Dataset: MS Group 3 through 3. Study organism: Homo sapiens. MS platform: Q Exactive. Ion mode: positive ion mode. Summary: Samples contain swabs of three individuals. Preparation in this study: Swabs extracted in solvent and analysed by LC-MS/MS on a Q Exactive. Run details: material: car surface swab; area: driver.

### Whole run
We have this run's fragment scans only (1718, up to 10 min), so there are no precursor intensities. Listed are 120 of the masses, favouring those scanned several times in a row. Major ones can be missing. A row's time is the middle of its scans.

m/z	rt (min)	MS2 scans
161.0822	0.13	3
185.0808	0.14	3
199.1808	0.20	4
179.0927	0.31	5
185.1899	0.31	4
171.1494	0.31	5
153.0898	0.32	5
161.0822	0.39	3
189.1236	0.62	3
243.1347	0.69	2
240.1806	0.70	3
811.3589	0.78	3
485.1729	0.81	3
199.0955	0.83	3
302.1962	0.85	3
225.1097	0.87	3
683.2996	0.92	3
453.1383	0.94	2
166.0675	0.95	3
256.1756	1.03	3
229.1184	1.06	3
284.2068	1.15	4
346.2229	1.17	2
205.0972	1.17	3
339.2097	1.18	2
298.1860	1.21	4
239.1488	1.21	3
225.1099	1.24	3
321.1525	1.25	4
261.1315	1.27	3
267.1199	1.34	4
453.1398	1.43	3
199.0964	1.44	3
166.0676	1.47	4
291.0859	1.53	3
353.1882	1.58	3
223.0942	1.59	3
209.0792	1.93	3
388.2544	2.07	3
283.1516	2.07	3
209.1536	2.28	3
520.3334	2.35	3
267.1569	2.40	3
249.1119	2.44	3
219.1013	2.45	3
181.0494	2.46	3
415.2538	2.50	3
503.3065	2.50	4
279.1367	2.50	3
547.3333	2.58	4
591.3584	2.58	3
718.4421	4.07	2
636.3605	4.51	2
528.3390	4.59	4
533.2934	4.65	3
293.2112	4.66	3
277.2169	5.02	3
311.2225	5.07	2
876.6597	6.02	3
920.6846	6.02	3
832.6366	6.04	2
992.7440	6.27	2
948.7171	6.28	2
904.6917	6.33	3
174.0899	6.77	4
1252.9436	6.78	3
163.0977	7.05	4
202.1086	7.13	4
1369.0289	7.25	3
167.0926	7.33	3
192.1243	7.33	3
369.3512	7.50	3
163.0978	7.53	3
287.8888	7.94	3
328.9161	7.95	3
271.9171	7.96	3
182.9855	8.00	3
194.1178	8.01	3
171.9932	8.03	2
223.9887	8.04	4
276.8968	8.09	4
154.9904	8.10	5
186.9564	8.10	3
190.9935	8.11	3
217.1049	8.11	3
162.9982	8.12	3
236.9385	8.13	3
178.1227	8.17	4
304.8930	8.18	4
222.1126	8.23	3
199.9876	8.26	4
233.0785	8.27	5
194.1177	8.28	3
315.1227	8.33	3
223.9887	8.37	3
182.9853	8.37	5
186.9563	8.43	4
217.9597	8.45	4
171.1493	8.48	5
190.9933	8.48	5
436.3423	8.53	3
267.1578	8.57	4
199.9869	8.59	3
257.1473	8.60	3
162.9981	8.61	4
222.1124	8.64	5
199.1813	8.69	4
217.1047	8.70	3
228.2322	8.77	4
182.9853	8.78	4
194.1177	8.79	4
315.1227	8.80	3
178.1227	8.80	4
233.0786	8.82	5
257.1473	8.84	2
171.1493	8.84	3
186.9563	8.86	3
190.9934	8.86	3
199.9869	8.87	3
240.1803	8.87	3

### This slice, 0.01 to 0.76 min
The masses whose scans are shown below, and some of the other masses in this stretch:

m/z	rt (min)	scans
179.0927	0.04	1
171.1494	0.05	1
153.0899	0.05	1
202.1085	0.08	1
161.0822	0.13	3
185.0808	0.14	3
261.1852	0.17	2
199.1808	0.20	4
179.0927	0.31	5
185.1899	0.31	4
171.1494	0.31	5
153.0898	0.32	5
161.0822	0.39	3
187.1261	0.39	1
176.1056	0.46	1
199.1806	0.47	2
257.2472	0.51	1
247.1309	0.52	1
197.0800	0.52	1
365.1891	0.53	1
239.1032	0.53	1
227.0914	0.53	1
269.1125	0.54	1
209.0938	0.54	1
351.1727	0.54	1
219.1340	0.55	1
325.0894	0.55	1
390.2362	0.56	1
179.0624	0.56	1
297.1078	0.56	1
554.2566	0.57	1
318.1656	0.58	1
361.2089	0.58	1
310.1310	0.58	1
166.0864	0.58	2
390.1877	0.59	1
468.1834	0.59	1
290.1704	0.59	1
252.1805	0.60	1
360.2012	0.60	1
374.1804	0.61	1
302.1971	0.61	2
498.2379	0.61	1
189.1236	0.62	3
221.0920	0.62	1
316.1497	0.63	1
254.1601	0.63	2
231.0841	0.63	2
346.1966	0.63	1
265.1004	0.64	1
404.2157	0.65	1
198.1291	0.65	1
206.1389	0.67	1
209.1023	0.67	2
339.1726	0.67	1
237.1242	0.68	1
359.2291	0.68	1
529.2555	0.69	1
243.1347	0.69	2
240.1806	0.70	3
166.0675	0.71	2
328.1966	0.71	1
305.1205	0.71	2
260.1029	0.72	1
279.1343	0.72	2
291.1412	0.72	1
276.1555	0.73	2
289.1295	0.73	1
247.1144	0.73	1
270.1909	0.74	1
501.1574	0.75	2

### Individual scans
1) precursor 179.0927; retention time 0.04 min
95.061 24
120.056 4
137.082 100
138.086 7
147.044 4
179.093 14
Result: Ion formula C8H11N4O+; adduct and structure open. Estimated probability 1.00.
Peak assignments: 95.061 = C5H7N2+ (C3H4N2O lost); 137.082 = C6H9N4+ (C2H2O lost); 179.093 = C8H11N4O+ (precursor)

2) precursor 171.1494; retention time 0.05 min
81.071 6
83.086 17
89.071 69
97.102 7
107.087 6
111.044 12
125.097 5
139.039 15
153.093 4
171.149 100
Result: C9H19N2O+; most likely C9H18N2O as [M+H]+. No structure assigned. Estimated probability 0.90.
Peak assignments: 83.086 = C6H11+ (C3H8N2O lost); 89.071 = C3H9N2O+ (C6H10 lost); 97.102 = C7H13+ (C2H6N2O lost); 171.149 = C9H19N2O+ (precursor)
Chance of each structure for C9H18N2O [M+H]+: 3-Cyclohexyl-1,1-dimethylurea, CN(C)C(=O)NC1CCCCC1: 0.25; 1-Cyclohexyl-3-ethylurea, CCNC(=O)NC1CCCCC1: 0.05; not listed: 0.70

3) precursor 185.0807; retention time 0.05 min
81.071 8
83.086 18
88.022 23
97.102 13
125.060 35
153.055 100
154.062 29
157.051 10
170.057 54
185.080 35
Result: C9H13O4+; most likely C9H12O4 as [M+H]+. No structure assigned. Estimated probability 0.99.
Peak assignments: 83.086 = C6H11+ (C3H2O4 lost); 97.102 = C7H13+ (C2O4 lost); 125.060 = C7H9O2+ (C2H4O2 lost); 153.055 = C8H9O3+ (CH4O lost); 154.062 = C8H10O3+•; 170.057 = C8H10O4+•; 185.080 = C9H13O4+ (precursor)

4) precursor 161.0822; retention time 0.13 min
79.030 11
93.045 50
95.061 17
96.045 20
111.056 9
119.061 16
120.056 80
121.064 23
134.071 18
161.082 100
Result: Ion formula C8H9N4+; adduct and structure open. Estimated probability 0.97.
Peak assignments: 79.030 = C4H3N2+ (C4H6N2 lost); 93.045 = C5H5N2+ (C3H4N2 lost); 95.061 = C5H7N2+ (C3H2N2 lost); 119.061 = C7H7N2+ (CH2N2 lost); 120.056 = C6H6N3+ (C2H3N lost); 121.064 = C6H7N3+•; 134.071 = C7H8N3+ (HCN lost); 161.082 = C8H9N4+ (precursor)

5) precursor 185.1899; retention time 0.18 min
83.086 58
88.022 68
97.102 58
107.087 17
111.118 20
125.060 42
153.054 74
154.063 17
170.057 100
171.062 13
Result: C12H25O+; most likely C12H24O as [M+H]+. No structure assigned. Much of the strong signal is not assigned to this ion.

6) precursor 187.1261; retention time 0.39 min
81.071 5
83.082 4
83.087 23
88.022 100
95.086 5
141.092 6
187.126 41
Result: [M+H]+ of C9H18N2S; best candidate, uncertain: 3-cyclohexyl-1,1-dimethylthiourea, CN(C)C(=S)NC1CCCCC1. Estimated probability 0.64.
Peak assignments: 88.022 = C3H6NS+ (C6H13N lost); 95.086 = C7H11+ (C2H8N2S lost); 187.126 = C9H19N2S+ (precursor)
Chance of each structure for C9H18N2S [M+H]+: 3-cyclohexyl-1,1-dimethylthiourea, CN(C)C(=S)NC1CCCCC1: 0.64; not listed: 0.36

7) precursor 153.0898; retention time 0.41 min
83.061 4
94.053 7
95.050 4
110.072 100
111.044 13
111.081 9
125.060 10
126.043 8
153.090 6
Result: C9H13O2+; most likely C9H12O2 as [M+H]+. No structure assigned.

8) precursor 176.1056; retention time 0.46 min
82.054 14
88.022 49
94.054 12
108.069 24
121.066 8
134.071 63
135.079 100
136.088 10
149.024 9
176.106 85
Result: Best ion formula, uncertain: C9H15NNaO+. Another ion of the same compound would help confirm this.

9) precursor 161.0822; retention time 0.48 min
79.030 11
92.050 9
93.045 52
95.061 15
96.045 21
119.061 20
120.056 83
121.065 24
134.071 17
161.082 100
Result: Ion formula C8H9N4+; adduct and structure open. Estimated probability 0.97.
Peak assignments: 79.030 = C4H3N2+ (C4H6N2 lost); 92.050 = C6H6N+ (C2H3N3 lost); 93.045 = C5H5N2+ (C3H4N2 lost); 95.061 = C5H7N2+ (C3H2N2 lost); 119.061 = C7H7N2+ (CH2N2 lost); 120.056 = C6H6N3+ (C2H3N lost); 121.065 = C6H7N3+•; 134.071 = C7H8N3+ (HCN lost); 161.082 = C8H9N4+ (precursor)

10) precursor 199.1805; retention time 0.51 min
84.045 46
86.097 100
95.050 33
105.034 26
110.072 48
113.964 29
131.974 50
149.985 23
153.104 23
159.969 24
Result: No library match. No formula scored well. Low-mass fragments fit 86.097 C5H12N+, 84.045 C4H6NO+.

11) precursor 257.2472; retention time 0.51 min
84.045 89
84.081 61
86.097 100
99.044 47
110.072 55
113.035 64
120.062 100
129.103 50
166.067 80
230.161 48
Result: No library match. No formula scored well.

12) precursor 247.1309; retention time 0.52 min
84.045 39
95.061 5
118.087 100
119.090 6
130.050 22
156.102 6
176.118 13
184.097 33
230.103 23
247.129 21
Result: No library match. No formula scored well. Low-mass fragments fit 130.050 C5H8NO3+, 118.087 C5H12NO2+, 95.061 C5H7N2+, 84.045 C4H6NO+.

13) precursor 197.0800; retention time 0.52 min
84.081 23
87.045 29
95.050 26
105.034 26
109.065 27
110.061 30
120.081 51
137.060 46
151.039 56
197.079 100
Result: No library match. No formula scored well. Precursor loses C2H6O to 151.039, C2H4O2 to 137.060. Low-mass fragments fit 120.081 C8H10N+, 109.065 C7H9O+, 95.050 C6H7O+, 87.045 C4H7O2+.

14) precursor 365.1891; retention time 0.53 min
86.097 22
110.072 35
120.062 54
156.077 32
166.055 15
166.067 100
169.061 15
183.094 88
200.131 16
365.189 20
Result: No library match. No formula scored well. Low-mass fragments fit 169.061 C7H9N2O3+, 156.077 C6H10N3O2+, 86.097 C5H12N+.

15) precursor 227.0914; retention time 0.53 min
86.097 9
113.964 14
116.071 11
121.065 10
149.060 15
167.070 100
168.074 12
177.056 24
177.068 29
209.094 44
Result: C11H15O5+; most likely C11H14O5 as [M+H]+. No structure assigned.

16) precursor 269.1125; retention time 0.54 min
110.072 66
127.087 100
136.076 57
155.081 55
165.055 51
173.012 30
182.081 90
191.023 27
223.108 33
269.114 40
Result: [M+H]+ of C12H16N2O5; a weak lead is Ser-Tyr, NC(CO)C(=O)NC(Cc1ccc(O)cc1)C(=O)O or something close to it. Estimated probability 0.62.
Peak assignments: 127.087 = C6H11N2O+ (C6H6O4 lost); 136.076 = C8H10NO+ (C4H7NO4 lost); 155.081 = C7H11N2O2+ (C5H6O3 lost); 165.055 = C9H9O3+ (C3H8N2O2 lost); 182.081 = C9H12NO3+ (C3H5NO2 lost); 223.108 = C11H15N2O3+ (CH2O2 lost); 269.114 = C12H17N2O5+ (precursor)
Chance of each structure for C12H16N2O5 [M+H]+: Ser-Tyr, NC(CO)C(=O)NC(Cc1ccc(O)cc1)C(=O)O: 0.30; not listed: 0.70

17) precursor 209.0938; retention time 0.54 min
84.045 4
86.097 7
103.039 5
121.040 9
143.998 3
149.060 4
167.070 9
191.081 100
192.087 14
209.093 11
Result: Probably not a sample metabolite as such: calcium adduct ion, CaC7H18N2ONa+. Estimated probability 0.62.

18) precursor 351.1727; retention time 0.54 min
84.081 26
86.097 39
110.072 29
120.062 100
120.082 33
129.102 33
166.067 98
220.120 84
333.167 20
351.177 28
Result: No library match. No formula scored well. Low-mass fragments fit 129.102 C6H13N2O+, 86.097 C5H12N+, 84.081 C5H10N+.

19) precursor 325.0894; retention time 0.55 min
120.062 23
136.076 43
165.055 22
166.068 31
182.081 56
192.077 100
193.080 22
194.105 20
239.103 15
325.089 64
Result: Best ion formula, uncertain: C13H18NaO8+. A better scan would help confirm this.

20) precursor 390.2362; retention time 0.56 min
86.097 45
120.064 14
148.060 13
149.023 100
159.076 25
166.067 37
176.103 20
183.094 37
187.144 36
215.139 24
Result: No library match. No formula scored well. Low-mass fragments fit 159.076 C6H11N2O3+, 86.097 C5H12N+.

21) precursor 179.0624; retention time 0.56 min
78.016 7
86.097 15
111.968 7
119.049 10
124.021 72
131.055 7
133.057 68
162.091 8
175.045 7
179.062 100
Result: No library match. No formula scored well. Precursor loses CH2O2 to 133.057.

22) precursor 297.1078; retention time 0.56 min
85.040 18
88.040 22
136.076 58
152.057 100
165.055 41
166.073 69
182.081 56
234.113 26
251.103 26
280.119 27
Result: Ion formula C13H17N2O6+; adduct and structure open.

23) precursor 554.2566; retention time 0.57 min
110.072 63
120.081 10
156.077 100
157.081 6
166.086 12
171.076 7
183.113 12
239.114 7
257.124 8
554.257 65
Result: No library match. Candidate ion formulas, none certain: C29H34F2N5O4+, score 0.09. Low-mass fragments fit 171.076 C7H11N2O3+, 156.077 C6H10N3O2+, 120.081 C8H10N+.

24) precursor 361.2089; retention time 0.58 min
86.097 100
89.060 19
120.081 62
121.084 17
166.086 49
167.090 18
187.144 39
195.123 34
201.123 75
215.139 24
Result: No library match. Candidate ion formulas, none certain: C15H29N4O6+, score 0.56. If right, neutral C15H28N4O6, [M+H]+. Assuming C15H29N4O6+: assigned ions: 215.139 C10H19N2O3+, 201.123 C9H17N2O3+, 195.123 C8H19O5+, 187.144 C9H19N2O2+, 166.086 C9H12NO2+, 120.081 C8H10N+, 89.060 C4H9O2+, 86.097 C5H12N+.

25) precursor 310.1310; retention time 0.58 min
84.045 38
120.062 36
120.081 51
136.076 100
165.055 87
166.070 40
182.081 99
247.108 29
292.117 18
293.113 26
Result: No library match. Candidate ion formulas, none certain: C12H24NO6S+, score 0.14. Low-mass fragments fit 120.081 C8H10N+, 84.045 C4H6NO+.

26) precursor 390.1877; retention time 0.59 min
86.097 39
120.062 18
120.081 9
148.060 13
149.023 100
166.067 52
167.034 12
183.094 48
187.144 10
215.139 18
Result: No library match. No formula scored well. Low-mass fragments fit 120.081 C8H10N+, 86.097 C5H12N+.

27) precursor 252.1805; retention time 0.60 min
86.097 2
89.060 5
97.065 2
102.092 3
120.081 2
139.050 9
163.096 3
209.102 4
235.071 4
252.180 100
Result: Best ion formula, uncertain: C11H26NO5+. Another ion of the same compound would help confirm this.

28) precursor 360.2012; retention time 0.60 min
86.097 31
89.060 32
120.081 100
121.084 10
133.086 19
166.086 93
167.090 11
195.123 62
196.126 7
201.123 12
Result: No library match. No formula scored well. Low-mass fragments fit 120.081 C8H10N+, 89.060 C4H9O2+, 86.097 C5H12N+.

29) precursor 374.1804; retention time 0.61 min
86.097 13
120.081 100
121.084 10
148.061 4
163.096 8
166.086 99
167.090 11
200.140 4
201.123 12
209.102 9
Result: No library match. No formula scored well. Low-mass fragments fit 120.081 C8H10N+, 86.097 C5H12N+.

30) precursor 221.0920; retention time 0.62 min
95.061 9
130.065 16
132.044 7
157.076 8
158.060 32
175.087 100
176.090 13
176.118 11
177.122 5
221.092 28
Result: [M+H]+ of C11H12N2O3; best candidate, uncertain: Oxindolylalanine, NC(CC1C(=O)Nc2ccccc21)C(=O)O. Estimated probability 0.62.
Peak assignments: 95.061 = C5H7N2+ (C6H6O3 lost); 130.065 = C9H8N+ (C2H5NO3 lost); 132.044 = C8H6NO+ (C3H7NO2 lost); 157.076 = C10H9N2+ (CH2O2 + H2O lost); 158.060 = C10H8NO+ (CH5NO2 lost); 175.087 = C10H11N2O+ (CH2O2 lost); 221.092 = C11H13N2O3+ (precursor)
Chance of each structure for C11H12N2O3 [M+H]+: Oxindolylalanine, NC(CC1C(=O)Nc2ccccc21)C(=O)O: 0.62; O=C(O)C1CC2c3ccccc3NOC2N1: 0.04; 2-(3-amino-2-oxo-3,4-dihydro-1H-quinolin-4-yl)acetic acid, NC1C(=O)Nc2ccccc2C1CC(=O)O: 0.04; O=C(O)C1CC2(O)c3ccccc3NC2N1: 0.03; not listed: 0.27

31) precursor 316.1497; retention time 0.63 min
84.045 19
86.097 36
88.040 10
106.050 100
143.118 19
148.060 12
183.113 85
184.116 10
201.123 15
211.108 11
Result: Ion formula C13H22N3O6+; adduct and structure open. Estimated probability 0.93.
Peak assignments: 84.045 = C4H6NO+; 86.097 = C5H12N+; 88.040 = C3H6NO2+; 106.050 = C3H8NO3+; 143.118 = C7H15N2O+ (C6H7NO5 lost); 148.060 = C5H10NO4+ (C8H12N2O2 lost); 183.113 = C9H15N2O2+ (C4H7NO4 lost); 201.123 = C9H17N2O3+ (C4H5NO3 lost); 211.108 = C10H15N2O3+ (C3H7NO3 lost)

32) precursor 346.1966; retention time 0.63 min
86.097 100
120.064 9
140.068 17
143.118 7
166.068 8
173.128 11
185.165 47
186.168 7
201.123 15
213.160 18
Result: C15H28N3O6+; most likely C15H27N3O6 as [M+H]+. No structure assigned. Estimated probability 0.79.
Peak assignments: 86.097 = C5H12N+; 143.118 = C7H15N2O+; 173.128 = C8H17N2O2+ (C7H11NO4 lost); 185.165 = C10H21N2O+ (C5H7NO5 lost); 201.123 = C9H17N2O3+ (C6H11NO3 lost); 213.160 = C11H21N2O2+ (C4H7NO4 lost)
Chance of each structure for C15H27N3O6 [M+H]+: Ile-Asp-Val, CCC(C)C(N)C(=O)NC(CC(=O)O)C(=O)NC(C(=O)O)C(C)C: 0.14; Leu-Asp-Val, CC(C)CC(N)C(=O)NC(CC(=O)O)C(=O)NC(C(=O)O)C(C)C: 0.11; Leu-Val-Asp, CC(C)CC(N)C(=O)NC(C(=O)NC(CC(=O)O)C(=O)O)C(C)C: 0.07; Ile-Val-Asp, CCC(C)C(N)C(=O)NC(C(=O)NC(CC(=O)O)C(=O)O)C(C)C: 0.06; Val-Ile-Asp, CCC(C)C(NC(=O)C(N)C(C)C)C(=O)NC(CC(=O)O)C(=O)O: 0.04; not listed: 0.58

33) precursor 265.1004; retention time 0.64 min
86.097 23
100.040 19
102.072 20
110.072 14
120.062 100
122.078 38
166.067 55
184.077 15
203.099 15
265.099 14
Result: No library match. No formula scored well. Low-mass fragments fit 100.040 C4H6NO2+, 86.097 C5H12N+.

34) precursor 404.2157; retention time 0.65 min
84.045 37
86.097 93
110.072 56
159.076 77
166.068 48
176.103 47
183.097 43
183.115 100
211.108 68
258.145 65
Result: Best ion formula, uncertain: C16H30N5O7+. Estimated probability 0.90.
Peak assignments: 84.045 = C4H6NO+; 86.097 = C5H12N+; 110.072 = C5H8N3+; 159.076 = C6H11N2O3+; 176.103 = C6H14N3O3+; 211.108 = C10H15N2O3+ (C6H15N3O4 lost); 258.145 = C11H20N3O4+ (C5H10N2O3 lost)

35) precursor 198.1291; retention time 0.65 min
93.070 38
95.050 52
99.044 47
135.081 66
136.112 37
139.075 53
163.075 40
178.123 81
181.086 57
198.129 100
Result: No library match. No formula scored well. Precursor loses HF to 178.123. Low-mass fragments fit 93.070 C7H9+.

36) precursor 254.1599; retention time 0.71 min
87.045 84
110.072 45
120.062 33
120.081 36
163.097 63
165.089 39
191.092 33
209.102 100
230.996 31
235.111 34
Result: Ion formula C10H24NO6+; adduct and structure open. A better scan would help confirm this.

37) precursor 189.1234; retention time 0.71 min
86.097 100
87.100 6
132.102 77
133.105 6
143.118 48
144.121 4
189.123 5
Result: Ion formula C8H17N2O3+; adduct and structure open. Estimated probability 1.00.
Peak assignments: 86.097 = C5H12N+ (C3H5NO3 lost); 132.102 = C6H14NO2+ (C2H3NO lost); 143.118 = C7H15N2O+ (CH2O2 lost); 189.123 = C8H17N2O3+ (precursor)

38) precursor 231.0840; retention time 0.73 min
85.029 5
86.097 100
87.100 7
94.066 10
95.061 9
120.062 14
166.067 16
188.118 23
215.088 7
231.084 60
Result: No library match. No formula scored well. Low-mass fragments fit 95.061 C5H7N2+, 94.066 C6H8N+.

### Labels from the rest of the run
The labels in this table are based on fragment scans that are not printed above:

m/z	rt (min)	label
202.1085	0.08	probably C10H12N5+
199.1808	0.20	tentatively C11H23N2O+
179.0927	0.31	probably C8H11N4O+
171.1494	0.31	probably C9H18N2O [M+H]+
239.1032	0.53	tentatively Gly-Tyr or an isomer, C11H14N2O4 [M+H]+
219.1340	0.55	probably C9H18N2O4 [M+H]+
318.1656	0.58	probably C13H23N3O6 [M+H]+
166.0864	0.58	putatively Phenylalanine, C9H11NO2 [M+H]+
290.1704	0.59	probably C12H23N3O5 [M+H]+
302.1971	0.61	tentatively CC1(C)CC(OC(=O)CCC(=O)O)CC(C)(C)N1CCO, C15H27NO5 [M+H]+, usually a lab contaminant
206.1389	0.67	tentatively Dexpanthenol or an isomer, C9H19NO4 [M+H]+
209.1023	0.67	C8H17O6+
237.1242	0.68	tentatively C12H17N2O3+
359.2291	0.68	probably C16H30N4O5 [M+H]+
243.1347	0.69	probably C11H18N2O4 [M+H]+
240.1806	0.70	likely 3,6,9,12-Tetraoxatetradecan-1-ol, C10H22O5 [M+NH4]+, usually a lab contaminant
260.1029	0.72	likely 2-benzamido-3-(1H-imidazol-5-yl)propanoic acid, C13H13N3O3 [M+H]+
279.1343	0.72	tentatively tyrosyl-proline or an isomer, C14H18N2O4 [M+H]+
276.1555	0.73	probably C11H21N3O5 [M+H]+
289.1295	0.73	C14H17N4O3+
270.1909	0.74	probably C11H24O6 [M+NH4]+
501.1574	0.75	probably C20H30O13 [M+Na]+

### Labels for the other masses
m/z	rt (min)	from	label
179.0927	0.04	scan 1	C8H11N4O+
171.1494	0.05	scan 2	probably C9H18N2O [M+H]+
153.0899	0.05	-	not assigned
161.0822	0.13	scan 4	C8H9N4+
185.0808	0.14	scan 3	probably C9H12O4 [M+H]+
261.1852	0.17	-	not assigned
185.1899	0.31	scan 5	probably C12H24O [M+H]+ (the spectrum may be mixed)
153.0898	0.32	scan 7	probably C9H12O2 [M+H]+
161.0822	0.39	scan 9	C8H9N4+
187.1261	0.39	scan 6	tentatively 3-cyclohexyl-1,1-dimethylthiourea, C9H18N2S [M+H]+
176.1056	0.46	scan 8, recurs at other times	tentatively C9H15NNaO+ (perhaps background, or a peak's tail)
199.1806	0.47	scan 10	not assigned
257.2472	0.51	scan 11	not assigned
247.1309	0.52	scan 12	not assigned
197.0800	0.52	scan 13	not assigned
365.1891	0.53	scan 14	not assigned
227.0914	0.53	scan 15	probably C11H14O5 [M+H]+
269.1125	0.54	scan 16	tentatively Ser-Tyr or an isomer, C12H16N2O5 [M+H]+
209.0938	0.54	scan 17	probably a calcium adduct ion
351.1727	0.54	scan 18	not assigned
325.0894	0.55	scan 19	tentatively C13H18NaO8+
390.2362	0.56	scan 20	not assigned
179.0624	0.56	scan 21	not assigned
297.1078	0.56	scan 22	probably C13H17N2O6+
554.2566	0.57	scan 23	not assigned
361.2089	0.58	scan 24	not assigned
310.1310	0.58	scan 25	not assigned
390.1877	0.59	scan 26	not assigned
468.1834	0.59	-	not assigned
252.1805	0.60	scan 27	tentatively C11H26NO5+
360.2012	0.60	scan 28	not assigned
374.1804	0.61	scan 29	not assigned
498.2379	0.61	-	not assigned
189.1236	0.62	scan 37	C8H17N2O3+
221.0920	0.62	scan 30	tentatively Oxindolylalanine, C11H12N2O3 [M+H]+
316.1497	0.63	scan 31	C13H22N3O6+
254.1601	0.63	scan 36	probably C10H24NO6+
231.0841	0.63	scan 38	not assigned
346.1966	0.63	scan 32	probably C15H27N3O6 [M+H]+
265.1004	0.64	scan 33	not assigned
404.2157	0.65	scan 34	tentatively C16H30N5O7+
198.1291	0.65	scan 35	not assigned
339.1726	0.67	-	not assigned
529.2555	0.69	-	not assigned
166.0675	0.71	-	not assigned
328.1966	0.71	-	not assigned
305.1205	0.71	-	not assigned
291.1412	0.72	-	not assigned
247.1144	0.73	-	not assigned